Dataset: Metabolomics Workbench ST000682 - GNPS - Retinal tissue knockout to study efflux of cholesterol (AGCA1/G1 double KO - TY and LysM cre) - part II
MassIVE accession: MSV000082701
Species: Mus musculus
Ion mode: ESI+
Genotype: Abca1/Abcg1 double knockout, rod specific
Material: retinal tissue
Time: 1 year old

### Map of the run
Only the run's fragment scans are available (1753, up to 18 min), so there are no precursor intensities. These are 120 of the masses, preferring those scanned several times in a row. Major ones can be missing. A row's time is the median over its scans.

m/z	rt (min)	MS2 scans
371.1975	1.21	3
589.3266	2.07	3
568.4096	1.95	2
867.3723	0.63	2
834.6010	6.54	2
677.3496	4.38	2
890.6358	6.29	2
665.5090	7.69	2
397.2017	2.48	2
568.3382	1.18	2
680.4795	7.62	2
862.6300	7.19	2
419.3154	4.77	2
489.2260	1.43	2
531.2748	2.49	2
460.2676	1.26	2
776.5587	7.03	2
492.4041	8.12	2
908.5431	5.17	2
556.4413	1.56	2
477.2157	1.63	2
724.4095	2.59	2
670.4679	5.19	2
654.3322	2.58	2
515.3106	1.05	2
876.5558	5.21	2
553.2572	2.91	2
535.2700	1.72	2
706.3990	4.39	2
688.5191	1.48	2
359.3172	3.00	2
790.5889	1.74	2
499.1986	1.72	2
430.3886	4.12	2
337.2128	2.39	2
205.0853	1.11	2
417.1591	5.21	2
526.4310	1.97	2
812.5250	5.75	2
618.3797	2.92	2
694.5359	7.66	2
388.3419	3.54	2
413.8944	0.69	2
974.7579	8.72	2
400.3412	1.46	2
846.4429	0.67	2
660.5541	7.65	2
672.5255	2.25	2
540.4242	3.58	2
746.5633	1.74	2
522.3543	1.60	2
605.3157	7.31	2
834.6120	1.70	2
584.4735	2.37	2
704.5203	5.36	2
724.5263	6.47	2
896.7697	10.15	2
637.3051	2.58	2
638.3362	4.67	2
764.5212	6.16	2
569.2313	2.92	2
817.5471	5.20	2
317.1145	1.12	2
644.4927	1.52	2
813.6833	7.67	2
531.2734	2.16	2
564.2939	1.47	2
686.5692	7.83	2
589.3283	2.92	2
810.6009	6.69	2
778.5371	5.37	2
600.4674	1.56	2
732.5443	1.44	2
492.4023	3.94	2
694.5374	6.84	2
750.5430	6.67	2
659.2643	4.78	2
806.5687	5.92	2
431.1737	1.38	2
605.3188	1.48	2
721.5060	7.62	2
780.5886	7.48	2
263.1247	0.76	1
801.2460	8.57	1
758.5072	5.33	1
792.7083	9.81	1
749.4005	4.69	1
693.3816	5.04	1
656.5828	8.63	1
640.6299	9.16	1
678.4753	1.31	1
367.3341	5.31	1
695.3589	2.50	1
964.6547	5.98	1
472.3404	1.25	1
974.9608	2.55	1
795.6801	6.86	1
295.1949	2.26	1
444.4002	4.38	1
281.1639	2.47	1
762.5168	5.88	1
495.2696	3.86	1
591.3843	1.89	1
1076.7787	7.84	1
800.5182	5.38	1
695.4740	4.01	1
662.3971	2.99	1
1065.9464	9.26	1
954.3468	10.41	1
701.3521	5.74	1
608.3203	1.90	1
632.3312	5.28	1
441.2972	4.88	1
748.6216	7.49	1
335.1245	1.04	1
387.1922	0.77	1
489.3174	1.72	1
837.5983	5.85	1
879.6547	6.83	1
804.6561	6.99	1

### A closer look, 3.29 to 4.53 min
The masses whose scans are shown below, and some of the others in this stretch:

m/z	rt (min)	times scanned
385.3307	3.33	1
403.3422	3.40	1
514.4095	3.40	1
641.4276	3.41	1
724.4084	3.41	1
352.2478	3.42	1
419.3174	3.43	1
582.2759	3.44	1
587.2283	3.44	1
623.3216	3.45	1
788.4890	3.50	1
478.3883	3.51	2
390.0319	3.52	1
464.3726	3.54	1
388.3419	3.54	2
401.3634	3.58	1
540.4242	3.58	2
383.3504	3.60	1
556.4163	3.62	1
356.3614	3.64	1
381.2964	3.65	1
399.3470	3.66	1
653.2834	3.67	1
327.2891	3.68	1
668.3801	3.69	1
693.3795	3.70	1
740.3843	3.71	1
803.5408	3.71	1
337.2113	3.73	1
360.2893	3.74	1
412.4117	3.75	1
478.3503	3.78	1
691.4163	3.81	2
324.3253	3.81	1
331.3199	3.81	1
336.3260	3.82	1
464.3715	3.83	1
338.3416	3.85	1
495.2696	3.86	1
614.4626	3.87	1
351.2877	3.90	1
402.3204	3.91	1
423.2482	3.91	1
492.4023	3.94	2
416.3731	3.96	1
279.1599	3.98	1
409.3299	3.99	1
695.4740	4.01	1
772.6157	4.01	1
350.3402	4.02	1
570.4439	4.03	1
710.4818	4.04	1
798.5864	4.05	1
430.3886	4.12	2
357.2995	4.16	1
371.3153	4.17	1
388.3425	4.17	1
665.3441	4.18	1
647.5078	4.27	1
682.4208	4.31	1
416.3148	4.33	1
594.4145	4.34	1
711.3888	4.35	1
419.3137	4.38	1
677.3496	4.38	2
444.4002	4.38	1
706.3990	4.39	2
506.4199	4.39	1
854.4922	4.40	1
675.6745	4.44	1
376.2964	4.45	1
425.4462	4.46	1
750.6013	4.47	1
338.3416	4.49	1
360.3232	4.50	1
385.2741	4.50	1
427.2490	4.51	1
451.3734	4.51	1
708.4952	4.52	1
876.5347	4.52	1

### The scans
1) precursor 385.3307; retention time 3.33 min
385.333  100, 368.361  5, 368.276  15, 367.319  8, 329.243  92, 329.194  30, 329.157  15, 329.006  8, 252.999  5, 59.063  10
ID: Best ion formula, uncertain: C23H45O4+. This ion alone may not settle the call.

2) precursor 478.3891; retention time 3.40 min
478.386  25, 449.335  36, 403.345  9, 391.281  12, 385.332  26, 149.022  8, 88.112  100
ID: Best ion formula, uncertain: C29H52NO4+. (p = 0.50).
Peaks: 88.112: C5H14N+; 385.332: C23H45O4+; 478.386: C29H52NO4+ precursor

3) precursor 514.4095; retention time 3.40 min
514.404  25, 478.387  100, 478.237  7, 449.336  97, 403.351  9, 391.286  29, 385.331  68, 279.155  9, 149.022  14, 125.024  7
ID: Best ion formula, uncertain: C29H56NO6+. (p = 0.55).
Peaks: 125.024: C6H5O3+; 149.022: C8H5O3+; 385.331: C23H45O4+; 478.387: C29H52NO4+

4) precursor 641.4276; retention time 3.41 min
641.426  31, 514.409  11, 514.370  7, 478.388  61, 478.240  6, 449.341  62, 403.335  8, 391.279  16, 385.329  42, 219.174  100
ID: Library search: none. Candidate ion formulas, none certain: C36H57N4O6+, score 0.25.

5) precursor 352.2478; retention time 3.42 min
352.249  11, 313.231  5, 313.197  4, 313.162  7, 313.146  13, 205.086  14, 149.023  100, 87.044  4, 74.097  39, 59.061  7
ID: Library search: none. No confident formula. Low-mass fragments fit 74.097 C4H12N+, 59.061 C2H7N2+.

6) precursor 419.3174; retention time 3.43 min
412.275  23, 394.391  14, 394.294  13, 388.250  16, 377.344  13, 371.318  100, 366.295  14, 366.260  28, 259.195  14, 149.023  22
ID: Best ion formula, uncertain: C26H43O4+. The call may need more than this one scan. Much of the strong signal is not assigned to this ion.

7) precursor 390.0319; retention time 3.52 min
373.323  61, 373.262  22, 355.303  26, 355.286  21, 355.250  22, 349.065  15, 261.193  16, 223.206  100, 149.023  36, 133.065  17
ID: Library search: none. No confident formula.

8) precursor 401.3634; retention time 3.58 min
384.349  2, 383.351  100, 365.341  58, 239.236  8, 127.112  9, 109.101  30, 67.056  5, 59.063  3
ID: C24H49O4+; most likely C24H48O4 as [M+H]+. No structure assigned. (p = 1.00). Likely class: Fatty Acyls.
Peaks: 109.101: C8H13+; 127.112: C8H15O+; 239.236: C16H31O+; 365.341: C24H45O2+; 383.351: C24H47O3+

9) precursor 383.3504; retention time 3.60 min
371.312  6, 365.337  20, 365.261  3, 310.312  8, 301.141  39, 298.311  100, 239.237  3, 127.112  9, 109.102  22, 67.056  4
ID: Best ion formula, uncertain: C24H47O3+. A better scan would help confirm this.

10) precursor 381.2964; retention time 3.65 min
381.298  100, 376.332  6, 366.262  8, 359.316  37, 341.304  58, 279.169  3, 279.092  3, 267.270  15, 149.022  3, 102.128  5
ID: C21H42NaO4+; most likely C21H42O4 as [M+Na]+. No structure assigned. This ion alone may not settle the call. (p = 0.78).
Peaks: 267.270: C18H35O+; 341.304: C21H41O3+; 381.298: C21H42NaO4+ precursor

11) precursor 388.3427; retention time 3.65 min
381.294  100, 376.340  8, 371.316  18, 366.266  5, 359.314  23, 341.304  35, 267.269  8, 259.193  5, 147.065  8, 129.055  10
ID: Best ion formula, uncertain: C22H46NO4+. Much of the strong signal is not assigned to this ion.

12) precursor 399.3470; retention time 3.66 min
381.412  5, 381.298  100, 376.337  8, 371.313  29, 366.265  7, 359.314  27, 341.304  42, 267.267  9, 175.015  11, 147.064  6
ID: Best ion formula, uncertain: C24H47O4+. Much of the strong signal is not assigned to this ion.

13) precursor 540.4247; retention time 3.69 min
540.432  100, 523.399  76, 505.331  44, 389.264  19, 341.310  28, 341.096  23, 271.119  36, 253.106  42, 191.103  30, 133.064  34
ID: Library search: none. No confident formula. Mass differences fit NH3 to 523.399.

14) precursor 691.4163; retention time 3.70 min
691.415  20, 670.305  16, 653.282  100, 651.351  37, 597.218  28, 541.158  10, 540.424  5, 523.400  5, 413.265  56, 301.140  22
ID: C40H60NaO8+; most likely C40H60O8 as [M+Na]+. No structure assigned. Much of the strong signal is not assigned to this ion.

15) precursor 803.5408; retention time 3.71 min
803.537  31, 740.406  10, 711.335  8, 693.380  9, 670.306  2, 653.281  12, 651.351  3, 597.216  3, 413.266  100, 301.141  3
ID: Best ion formula, uncertain: C48H76NaO8+. (p = 0.73)

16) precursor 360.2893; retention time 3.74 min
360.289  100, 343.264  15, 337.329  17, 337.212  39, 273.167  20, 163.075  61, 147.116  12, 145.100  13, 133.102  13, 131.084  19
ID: Composition C23H38NO2+; not identified further. (p = 0.96).
Peaks: 147.116: C11H15+; 163.075: C10H11O2+; 343.264: C23H35O2+; 360.289: C23H38NO2+ precursor
Possible structures for C23H37NO2 [M+H]+ (probability): CC(=O)C1C(N(C)C)CC2C3CC=C4CC(O)CCC4(C)C3CCC21C 0.14; CCC1OC(=O)C2CC3CCCCC3C(C=CC3CCCC(C)N3C)C12 0.06; Kurchaline, CC=C1C(O)CC2C3CC=C4CC(N(C)C)C(O)CC4(C)C3CCC12C 0.04; not listed 0.76

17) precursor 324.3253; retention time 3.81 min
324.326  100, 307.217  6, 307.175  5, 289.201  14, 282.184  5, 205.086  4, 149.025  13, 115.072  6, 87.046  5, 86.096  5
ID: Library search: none. No confident formula. Low-mass fragments fit 86.096 C5H12N+.

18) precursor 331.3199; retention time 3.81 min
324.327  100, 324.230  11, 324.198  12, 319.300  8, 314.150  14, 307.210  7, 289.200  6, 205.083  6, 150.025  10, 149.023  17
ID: Best ion formula, uncertain: C20H43O3+. A better scan would help confirm this. Much of the strong signal is not assigned to this ion.

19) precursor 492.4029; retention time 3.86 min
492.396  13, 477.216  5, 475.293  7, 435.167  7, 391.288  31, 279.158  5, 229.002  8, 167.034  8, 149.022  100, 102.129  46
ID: Best ion formula, uncertain: C30H54NO4+. A better scan would help confirm this. (p = 0.72).
Peaks: 102.129: C6H16N+; 149.022: C8H5O3+; 167.034: C8H7O4+; 279.158: C16H23O4+

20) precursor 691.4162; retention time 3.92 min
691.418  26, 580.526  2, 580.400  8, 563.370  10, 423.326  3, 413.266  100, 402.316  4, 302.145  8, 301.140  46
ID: C40H60NaO8+; most likely C40H60O8 as [M+Na]+. No structure assigned. (p = 0.94).
Peaks: 301.140: C16H22NaO4+; 413.266: C24H38NaO4+; 691.418: C40H60NaO8+ precursor
Possible structures for C40H60O8 [M+Na]+ (probability): CCC(C)C(=O)c1c(O)c(CC=C(C)C)c(O)c(C(CCCCC(C)C)c2c(O)c(CC=C(C)C)c(O)c(C(O)C(C)CC)c2O)c1O (in silico) 0.12; not listed 0.88

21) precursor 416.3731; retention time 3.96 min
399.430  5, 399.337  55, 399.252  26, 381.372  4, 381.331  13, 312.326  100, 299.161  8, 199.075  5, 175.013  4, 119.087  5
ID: Best ion formula, uncertain: C24H50NO4+. (p = 0.80).
Peaks: 312.326: C20H42NO+

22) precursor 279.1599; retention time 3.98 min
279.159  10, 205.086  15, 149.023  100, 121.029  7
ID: [M+H]+ of C16H22O4; a weak lead is Dibutyl phthalate, CCCCOC(=O)c1ccccc1C(=O)OCCCC or something close to it. (p = 0.52). Likely class: Benzene and substituted derivatives.
Peaks: 121.029: C7H5O2+; 149.023: C8H5O3+; 205.086: C12H13O3+; 279.159: C16H23O4+ precursor
Possible structures for C16H22O4 [M+H]+ (probability): Dibutyl phthalate, CCCCOC(=O)c1ccccc1C(=O)OCCCC 0.41; Diisobutyl phthalate, CC(C)COC(=O)c1ccccc1C(=O)OCC(C)C 0.09; Octyl hydrogen phthalate, CCCCCCCCOC(=O)c1ccccc1C(=O)O 0.07; Butyl isobutyl phthalate, CCCCOC(=O)c1ccccc1C(=O)OCC(C)C 0.07; not listed 0.36

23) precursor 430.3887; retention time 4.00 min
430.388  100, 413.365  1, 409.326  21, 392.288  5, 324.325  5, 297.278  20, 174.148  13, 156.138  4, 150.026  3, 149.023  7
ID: C25H52NO4+; most likely C25H51NO4 as [M+H]+. No structure assigned. (p = 0.79). Likely class: Fatty Acyls. A better scan would help confirm this.
Peaks: 156.138: C9H18NO+; 174.148: C9H20NO2+; 297.278: C19H37O2+; 324.325: C21H42NO+; 430.388: C25H52NO4+ precursor

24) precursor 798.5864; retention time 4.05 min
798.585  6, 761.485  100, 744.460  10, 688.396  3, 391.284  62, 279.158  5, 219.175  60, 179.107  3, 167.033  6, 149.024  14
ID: Best ion formula, uncertain: C48H80NO8+. This ion alone may not settle the call. (p = 0.51).
Peaks: 149.024: C8H5O3+; 167.033: C8H7O4+; 219.175: C15H23O+; 279.158: C16H23O4+; 391.284: C24H39O4+; 798.585: C48H80NO8+ precursor

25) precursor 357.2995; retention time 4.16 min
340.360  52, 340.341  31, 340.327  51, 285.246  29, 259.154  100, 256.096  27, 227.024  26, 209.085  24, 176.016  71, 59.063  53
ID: Composition C21H41O4+; not identified further. A better scan would help confirm this.

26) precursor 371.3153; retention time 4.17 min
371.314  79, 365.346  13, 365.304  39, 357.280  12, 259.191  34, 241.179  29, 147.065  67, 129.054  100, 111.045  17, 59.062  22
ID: [M+H]+ of C22H42O4; best candidate, uncertain: Di(2-ethylhexyl) adipate, CCCCC(CC)COC(=O)CCCCC(=O)OCC(CC)CCCC. (p = 0.55). Likely class: Fatty Acyls.
Peaks: 111.045: C6H7O2+; 129.054: C6H9O3+; 147.065: C6H11O4+; 241.179: C14H25O3+; 259.191: C14H27O4+; 371.314: C22H43O4+ precursor
Possible structures for C22H42O4 [M+H]+ (probability): Di(2-ethylhexyl) adipate, CCCCC(CC)COC(=O)CCCCC(=O)OCC(CC)CCCC 0.55; Dioctyl adipate, CCCCCCCCOC(=O)CCCCC(=O)OCCCCCCCC 0.12; bis(6-methylheptyl) hexanedioate, CC(C)CCCCCOC(=O)CCCCC(=O)OCCCCCC(C)C 0.04; not listed 0.29

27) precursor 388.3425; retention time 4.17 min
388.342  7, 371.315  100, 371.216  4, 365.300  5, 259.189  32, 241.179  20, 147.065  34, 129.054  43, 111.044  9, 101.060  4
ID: Elutes with scan 26, and together they fit one molecule, C22H42O4, as [M+H]+ there and [M+NH4]+ here. The ion is then C22H46NO4+.
Peaks: 101.060: C5H9O2+; 111.044: C6H7O2+; 129.054: C6H9O3+; 147.065: C6H11O4+; 259.189: C14H27O4+; 371.315: C22H43O4+; 388.342: C22H46NO4+ precursor

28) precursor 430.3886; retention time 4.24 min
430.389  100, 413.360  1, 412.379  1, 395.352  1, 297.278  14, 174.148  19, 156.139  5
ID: Composition C25H52NO4+; not identified further. (p = 1.00). Likely class: Fatty Acyls.
Peaks: 156.139: C9H18NO+; 174.148: C9H20NO2+; 297.278: C19H37O2+; 395.352: C25H47O3+; 412.379: C25H50NO3+; 413.360: C25H49O4+; 430.389: C25H52NO4+ precursor

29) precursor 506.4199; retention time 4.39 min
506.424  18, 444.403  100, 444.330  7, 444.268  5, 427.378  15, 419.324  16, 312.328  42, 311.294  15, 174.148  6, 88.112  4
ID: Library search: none. Candidate ion formulas, none certain: C31H56NO4+, score 0.79. Assuming C31H56NO4+: fragment formulas: 427.378 C26H51O4+, 312.328 C20H42NO+, 311.294 C20H39O2+, 174.148 C9H20NO2+, 88.112 C5H14N+.

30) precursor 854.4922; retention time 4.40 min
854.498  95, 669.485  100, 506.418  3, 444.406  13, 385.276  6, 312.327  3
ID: PS 42:11, C48H72NO10P, [M+H]+; phosphatidylserine by its class-specific fragments.
Peaks: 444.406: C26H54NO4+; 854.498: C48H73NO10P+ precursor

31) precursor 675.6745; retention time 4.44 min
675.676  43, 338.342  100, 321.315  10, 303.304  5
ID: Composition C44H87N2O2+; not identified further. (p = 0.98). Likely class: Fatty Acyls.
Peaks: 303.304: C22H39+; 321.315: C22H41O+; 338.342: C22H44NO+; 675.676: C44H87N2O2+ precursor

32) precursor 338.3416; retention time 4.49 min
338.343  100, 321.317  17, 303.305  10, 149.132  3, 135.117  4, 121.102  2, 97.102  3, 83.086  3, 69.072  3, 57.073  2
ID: Composition C22H44NO+; not identified further. (p = 1.00). Likely class: Fatty Acyls.
Peaks: 83.086: C6H11+; 97.102: C7H13+; 135.117: C10H15+; 149.132: C11H17+; 303.305: C22H39+; 321.317: C22H41O+; 338.343: C22H44NO+ precursor

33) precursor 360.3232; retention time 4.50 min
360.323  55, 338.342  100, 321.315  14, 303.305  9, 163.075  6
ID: Best ion formula, uncertain: C22H43NNaO+. Much of the strong signal is not assigned to this ion.

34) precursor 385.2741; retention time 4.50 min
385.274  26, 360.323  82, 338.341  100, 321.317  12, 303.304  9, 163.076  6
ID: Best ion formula, uncertain: C25H37O3+. A better scan would help confirm this. Much of the strong signal is not assigned to this ion.

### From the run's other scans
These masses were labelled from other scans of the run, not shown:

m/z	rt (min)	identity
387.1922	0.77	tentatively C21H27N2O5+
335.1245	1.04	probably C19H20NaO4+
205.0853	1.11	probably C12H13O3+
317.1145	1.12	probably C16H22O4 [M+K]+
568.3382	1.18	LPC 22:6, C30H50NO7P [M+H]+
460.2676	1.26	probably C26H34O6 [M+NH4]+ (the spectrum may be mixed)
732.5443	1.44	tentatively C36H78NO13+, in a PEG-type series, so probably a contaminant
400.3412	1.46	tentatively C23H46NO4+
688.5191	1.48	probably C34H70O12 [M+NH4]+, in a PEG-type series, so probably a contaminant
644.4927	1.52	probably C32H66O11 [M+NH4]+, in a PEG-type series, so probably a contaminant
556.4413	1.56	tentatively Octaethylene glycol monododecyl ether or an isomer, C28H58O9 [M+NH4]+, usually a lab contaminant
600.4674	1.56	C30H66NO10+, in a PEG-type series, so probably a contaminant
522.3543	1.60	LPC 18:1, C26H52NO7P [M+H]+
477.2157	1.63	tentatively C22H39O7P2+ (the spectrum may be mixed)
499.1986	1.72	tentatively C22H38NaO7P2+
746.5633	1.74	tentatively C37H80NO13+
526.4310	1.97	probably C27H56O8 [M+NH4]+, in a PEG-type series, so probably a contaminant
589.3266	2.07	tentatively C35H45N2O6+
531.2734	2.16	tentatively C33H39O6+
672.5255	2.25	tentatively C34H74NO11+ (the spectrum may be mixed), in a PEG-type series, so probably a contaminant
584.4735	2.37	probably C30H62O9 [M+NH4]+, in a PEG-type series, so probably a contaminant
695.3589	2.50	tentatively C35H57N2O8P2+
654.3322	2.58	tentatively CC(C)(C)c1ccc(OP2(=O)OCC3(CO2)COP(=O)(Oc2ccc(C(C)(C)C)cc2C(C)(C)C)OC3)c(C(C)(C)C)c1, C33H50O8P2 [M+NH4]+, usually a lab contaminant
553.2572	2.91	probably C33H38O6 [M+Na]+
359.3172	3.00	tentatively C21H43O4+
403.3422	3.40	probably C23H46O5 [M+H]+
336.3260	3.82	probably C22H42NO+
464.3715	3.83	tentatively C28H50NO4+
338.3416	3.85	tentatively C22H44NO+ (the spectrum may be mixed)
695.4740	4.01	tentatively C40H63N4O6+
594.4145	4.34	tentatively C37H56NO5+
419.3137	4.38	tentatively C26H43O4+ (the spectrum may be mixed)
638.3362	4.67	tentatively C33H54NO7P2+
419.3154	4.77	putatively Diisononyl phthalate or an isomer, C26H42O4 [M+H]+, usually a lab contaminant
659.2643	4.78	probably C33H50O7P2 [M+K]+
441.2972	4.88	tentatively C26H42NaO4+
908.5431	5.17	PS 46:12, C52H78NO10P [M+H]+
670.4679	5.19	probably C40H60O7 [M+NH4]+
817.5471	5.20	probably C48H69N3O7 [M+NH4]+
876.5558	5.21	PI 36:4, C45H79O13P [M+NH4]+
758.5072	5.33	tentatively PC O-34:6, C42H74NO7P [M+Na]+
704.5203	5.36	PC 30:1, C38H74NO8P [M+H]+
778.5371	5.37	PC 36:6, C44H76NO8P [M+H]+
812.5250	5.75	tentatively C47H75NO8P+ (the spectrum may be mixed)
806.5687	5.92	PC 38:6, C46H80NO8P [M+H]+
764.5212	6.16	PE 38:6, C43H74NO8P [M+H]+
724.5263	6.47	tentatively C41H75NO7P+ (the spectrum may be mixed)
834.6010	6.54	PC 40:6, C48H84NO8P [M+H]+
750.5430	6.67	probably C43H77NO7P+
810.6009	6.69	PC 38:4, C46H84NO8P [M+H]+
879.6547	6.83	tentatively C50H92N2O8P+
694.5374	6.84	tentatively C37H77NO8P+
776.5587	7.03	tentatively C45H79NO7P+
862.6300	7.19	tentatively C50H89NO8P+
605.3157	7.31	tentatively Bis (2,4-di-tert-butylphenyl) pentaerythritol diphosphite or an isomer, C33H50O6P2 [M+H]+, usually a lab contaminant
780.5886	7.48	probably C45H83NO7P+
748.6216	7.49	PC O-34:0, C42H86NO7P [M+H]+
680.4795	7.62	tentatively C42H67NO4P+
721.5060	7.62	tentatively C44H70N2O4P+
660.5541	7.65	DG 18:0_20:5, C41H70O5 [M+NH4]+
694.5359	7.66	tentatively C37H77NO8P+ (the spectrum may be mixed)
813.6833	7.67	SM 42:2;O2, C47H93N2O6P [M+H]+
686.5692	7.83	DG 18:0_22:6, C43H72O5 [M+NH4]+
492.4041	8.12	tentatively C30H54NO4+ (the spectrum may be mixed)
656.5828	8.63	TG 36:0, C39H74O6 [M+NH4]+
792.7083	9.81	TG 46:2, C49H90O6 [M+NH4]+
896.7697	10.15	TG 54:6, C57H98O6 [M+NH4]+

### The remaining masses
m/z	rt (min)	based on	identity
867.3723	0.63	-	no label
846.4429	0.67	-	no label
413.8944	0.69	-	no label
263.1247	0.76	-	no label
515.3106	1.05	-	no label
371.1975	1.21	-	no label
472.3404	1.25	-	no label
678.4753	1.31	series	likely an ethoxylated polymer, in a series with steps of C2H4O
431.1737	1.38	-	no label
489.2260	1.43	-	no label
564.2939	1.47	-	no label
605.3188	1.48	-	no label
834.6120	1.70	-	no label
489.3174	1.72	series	likely an ethoxylated polymer, in a series with steps of C2H4O
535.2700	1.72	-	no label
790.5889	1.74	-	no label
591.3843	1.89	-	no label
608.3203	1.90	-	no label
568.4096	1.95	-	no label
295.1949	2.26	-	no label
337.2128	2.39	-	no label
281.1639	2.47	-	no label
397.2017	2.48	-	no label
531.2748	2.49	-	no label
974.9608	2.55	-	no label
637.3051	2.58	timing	probably [M+H]+ of the molecule that gives 654.3322 (C33H50O8P2), usually a lab contaminant
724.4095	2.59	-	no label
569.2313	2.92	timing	probably [M+K]+ of the molecule that gives 553.2572 (C33H38O6)
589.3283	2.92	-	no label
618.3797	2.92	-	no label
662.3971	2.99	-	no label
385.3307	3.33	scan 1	tentatively C23H45O4+
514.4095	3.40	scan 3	tentatively C29H56NO6+
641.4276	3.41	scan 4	no label
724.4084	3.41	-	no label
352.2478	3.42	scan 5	no label
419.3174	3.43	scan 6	tentatively C26H43O4+ (the spectrum may be mixed)
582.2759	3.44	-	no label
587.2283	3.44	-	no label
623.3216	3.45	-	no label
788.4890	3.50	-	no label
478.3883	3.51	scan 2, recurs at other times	tentatively C29H52NO4+ (perhaps background, or a peak's tail)
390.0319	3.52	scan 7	no label
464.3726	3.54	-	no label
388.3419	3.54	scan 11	tentatively C22H46NO4+ (the spectrum may be mixed)
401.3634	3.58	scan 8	probably C24H48O4 [M+H]+
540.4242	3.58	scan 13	no label
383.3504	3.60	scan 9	tentatively C24H47O3+
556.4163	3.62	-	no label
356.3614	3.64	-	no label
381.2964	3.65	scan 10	probably C21H42O4 [M+Na]+
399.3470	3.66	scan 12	tentatively C24H47O4+ (the spectrum may be mixed)
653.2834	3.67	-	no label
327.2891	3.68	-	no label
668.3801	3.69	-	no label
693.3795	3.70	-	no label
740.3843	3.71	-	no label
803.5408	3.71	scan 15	tentatively C48H76NaO8+
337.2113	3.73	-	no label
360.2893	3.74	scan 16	C23H38NO2+
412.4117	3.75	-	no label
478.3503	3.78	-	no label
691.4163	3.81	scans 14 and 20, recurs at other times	probably C40H60O8 [M+Na]+ (the spectrum may be mixed) (perhaps background, or a peak's tail)
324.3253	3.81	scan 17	no label
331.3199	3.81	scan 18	tentatively C20H43O3+ (the spectrum may be mixed)
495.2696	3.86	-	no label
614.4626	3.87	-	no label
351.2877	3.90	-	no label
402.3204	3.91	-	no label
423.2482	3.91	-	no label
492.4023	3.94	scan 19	tentatively C30H54NO4+
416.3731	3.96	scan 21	tentatively C24H50NO4+
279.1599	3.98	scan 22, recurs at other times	tentatively Dibutyl phthalate or an isomer, C16H22O4 [M+H]+, usually a lab contaminant (perhaps background, or a peak's tail)
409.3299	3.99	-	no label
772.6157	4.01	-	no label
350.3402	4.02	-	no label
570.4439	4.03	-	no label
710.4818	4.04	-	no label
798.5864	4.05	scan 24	tentatively C48H80NO8+
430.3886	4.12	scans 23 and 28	probably C25H51NO4 [M+H]+
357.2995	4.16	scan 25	probably C21H41O4+
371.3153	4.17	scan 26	tentatively Di(2-ethylhexyl) adipate, C22H42O4 [M+H]+, usually a lab contaminant
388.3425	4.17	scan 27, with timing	probably [M+NH4]+ of the molecule that gives 371.3153 (tentatively Di(2-ethylhexyl) adipate), usually a lab contaminant
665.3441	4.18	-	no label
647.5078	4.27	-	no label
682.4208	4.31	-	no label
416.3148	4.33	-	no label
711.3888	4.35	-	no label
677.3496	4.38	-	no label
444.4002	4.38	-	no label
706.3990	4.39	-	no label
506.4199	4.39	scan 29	no label
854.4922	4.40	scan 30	PS 42:11, C48H72NO10P [M+H]+
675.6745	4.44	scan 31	C44H87N2O2+
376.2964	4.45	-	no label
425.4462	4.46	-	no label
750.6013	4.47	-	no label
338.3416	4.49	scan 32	C22H44NO+
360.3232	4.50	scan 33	tentatively C22H43NNaO+ (the spectrum may be mixed)
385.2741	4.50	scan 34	tentatively C25H37O3+ (the spectrum may be mixed)
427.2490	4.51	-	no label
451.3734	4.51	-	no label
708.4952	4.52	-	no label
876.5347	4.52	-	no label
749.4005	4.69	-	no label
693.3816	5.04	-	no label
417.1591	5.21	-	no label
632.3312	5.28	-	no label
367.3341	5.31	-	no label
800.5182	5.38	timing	probably [M+Na]+ of the molecule that gives 778.5371 (PC 36:6)
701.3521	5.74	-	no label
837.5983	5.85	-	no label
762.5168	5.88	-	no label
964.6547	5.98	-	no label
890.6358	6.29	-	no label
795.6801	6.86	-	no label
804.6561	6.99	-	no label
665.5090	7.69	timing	probably [M+Na]+ of the molecule that gives 660.5541 (DG 18:0_20:5)
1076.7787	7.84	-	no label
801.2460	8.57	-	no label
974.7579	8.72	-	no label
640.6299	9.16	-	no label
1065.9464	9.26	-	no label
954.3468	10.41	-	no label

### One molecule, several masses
- At 2.58 min, 2 masses probably come from one molecule, tentatively CC(C)(C)c1ccc(OP2(=O)OCC3(CO2)COP(=O)(Oc2ccc(C(C)(C)C)cc2C(C)(C)C)OC3)c(C(C)(C)C)c1 (C33H50O8P2), usually a lab contaminant: 654.3322 [M+NH4]+ and 637.3051 [M+H]+.
- At 2.91 min, 2 masses probably come from one molecule, C33H38O6: 553.2572 [M+Na]+ and 569.2313 [M+K]+.
- At 4.17 min, 2 masses probably come from one molecule, tentatively Di(2-ethylhexyl) adipate (C22H42O4), usually a lab contaminant: 371.3153 [M+H]+ and 388.3425 [M+NH4]+.
- At 5.37 min, 2 masses probably come from one molecule, PC 36:6 (C44H76NO8P): 778.5371 [M+H]+ and 800.5182 [M+Na]+.
- At 7.65 min, 2 masses probably come from one molecule, DG 18:0_20:5 (C41H70O5): 660.5541 [M+NH4]+ and 665.5090 [M+Na]+.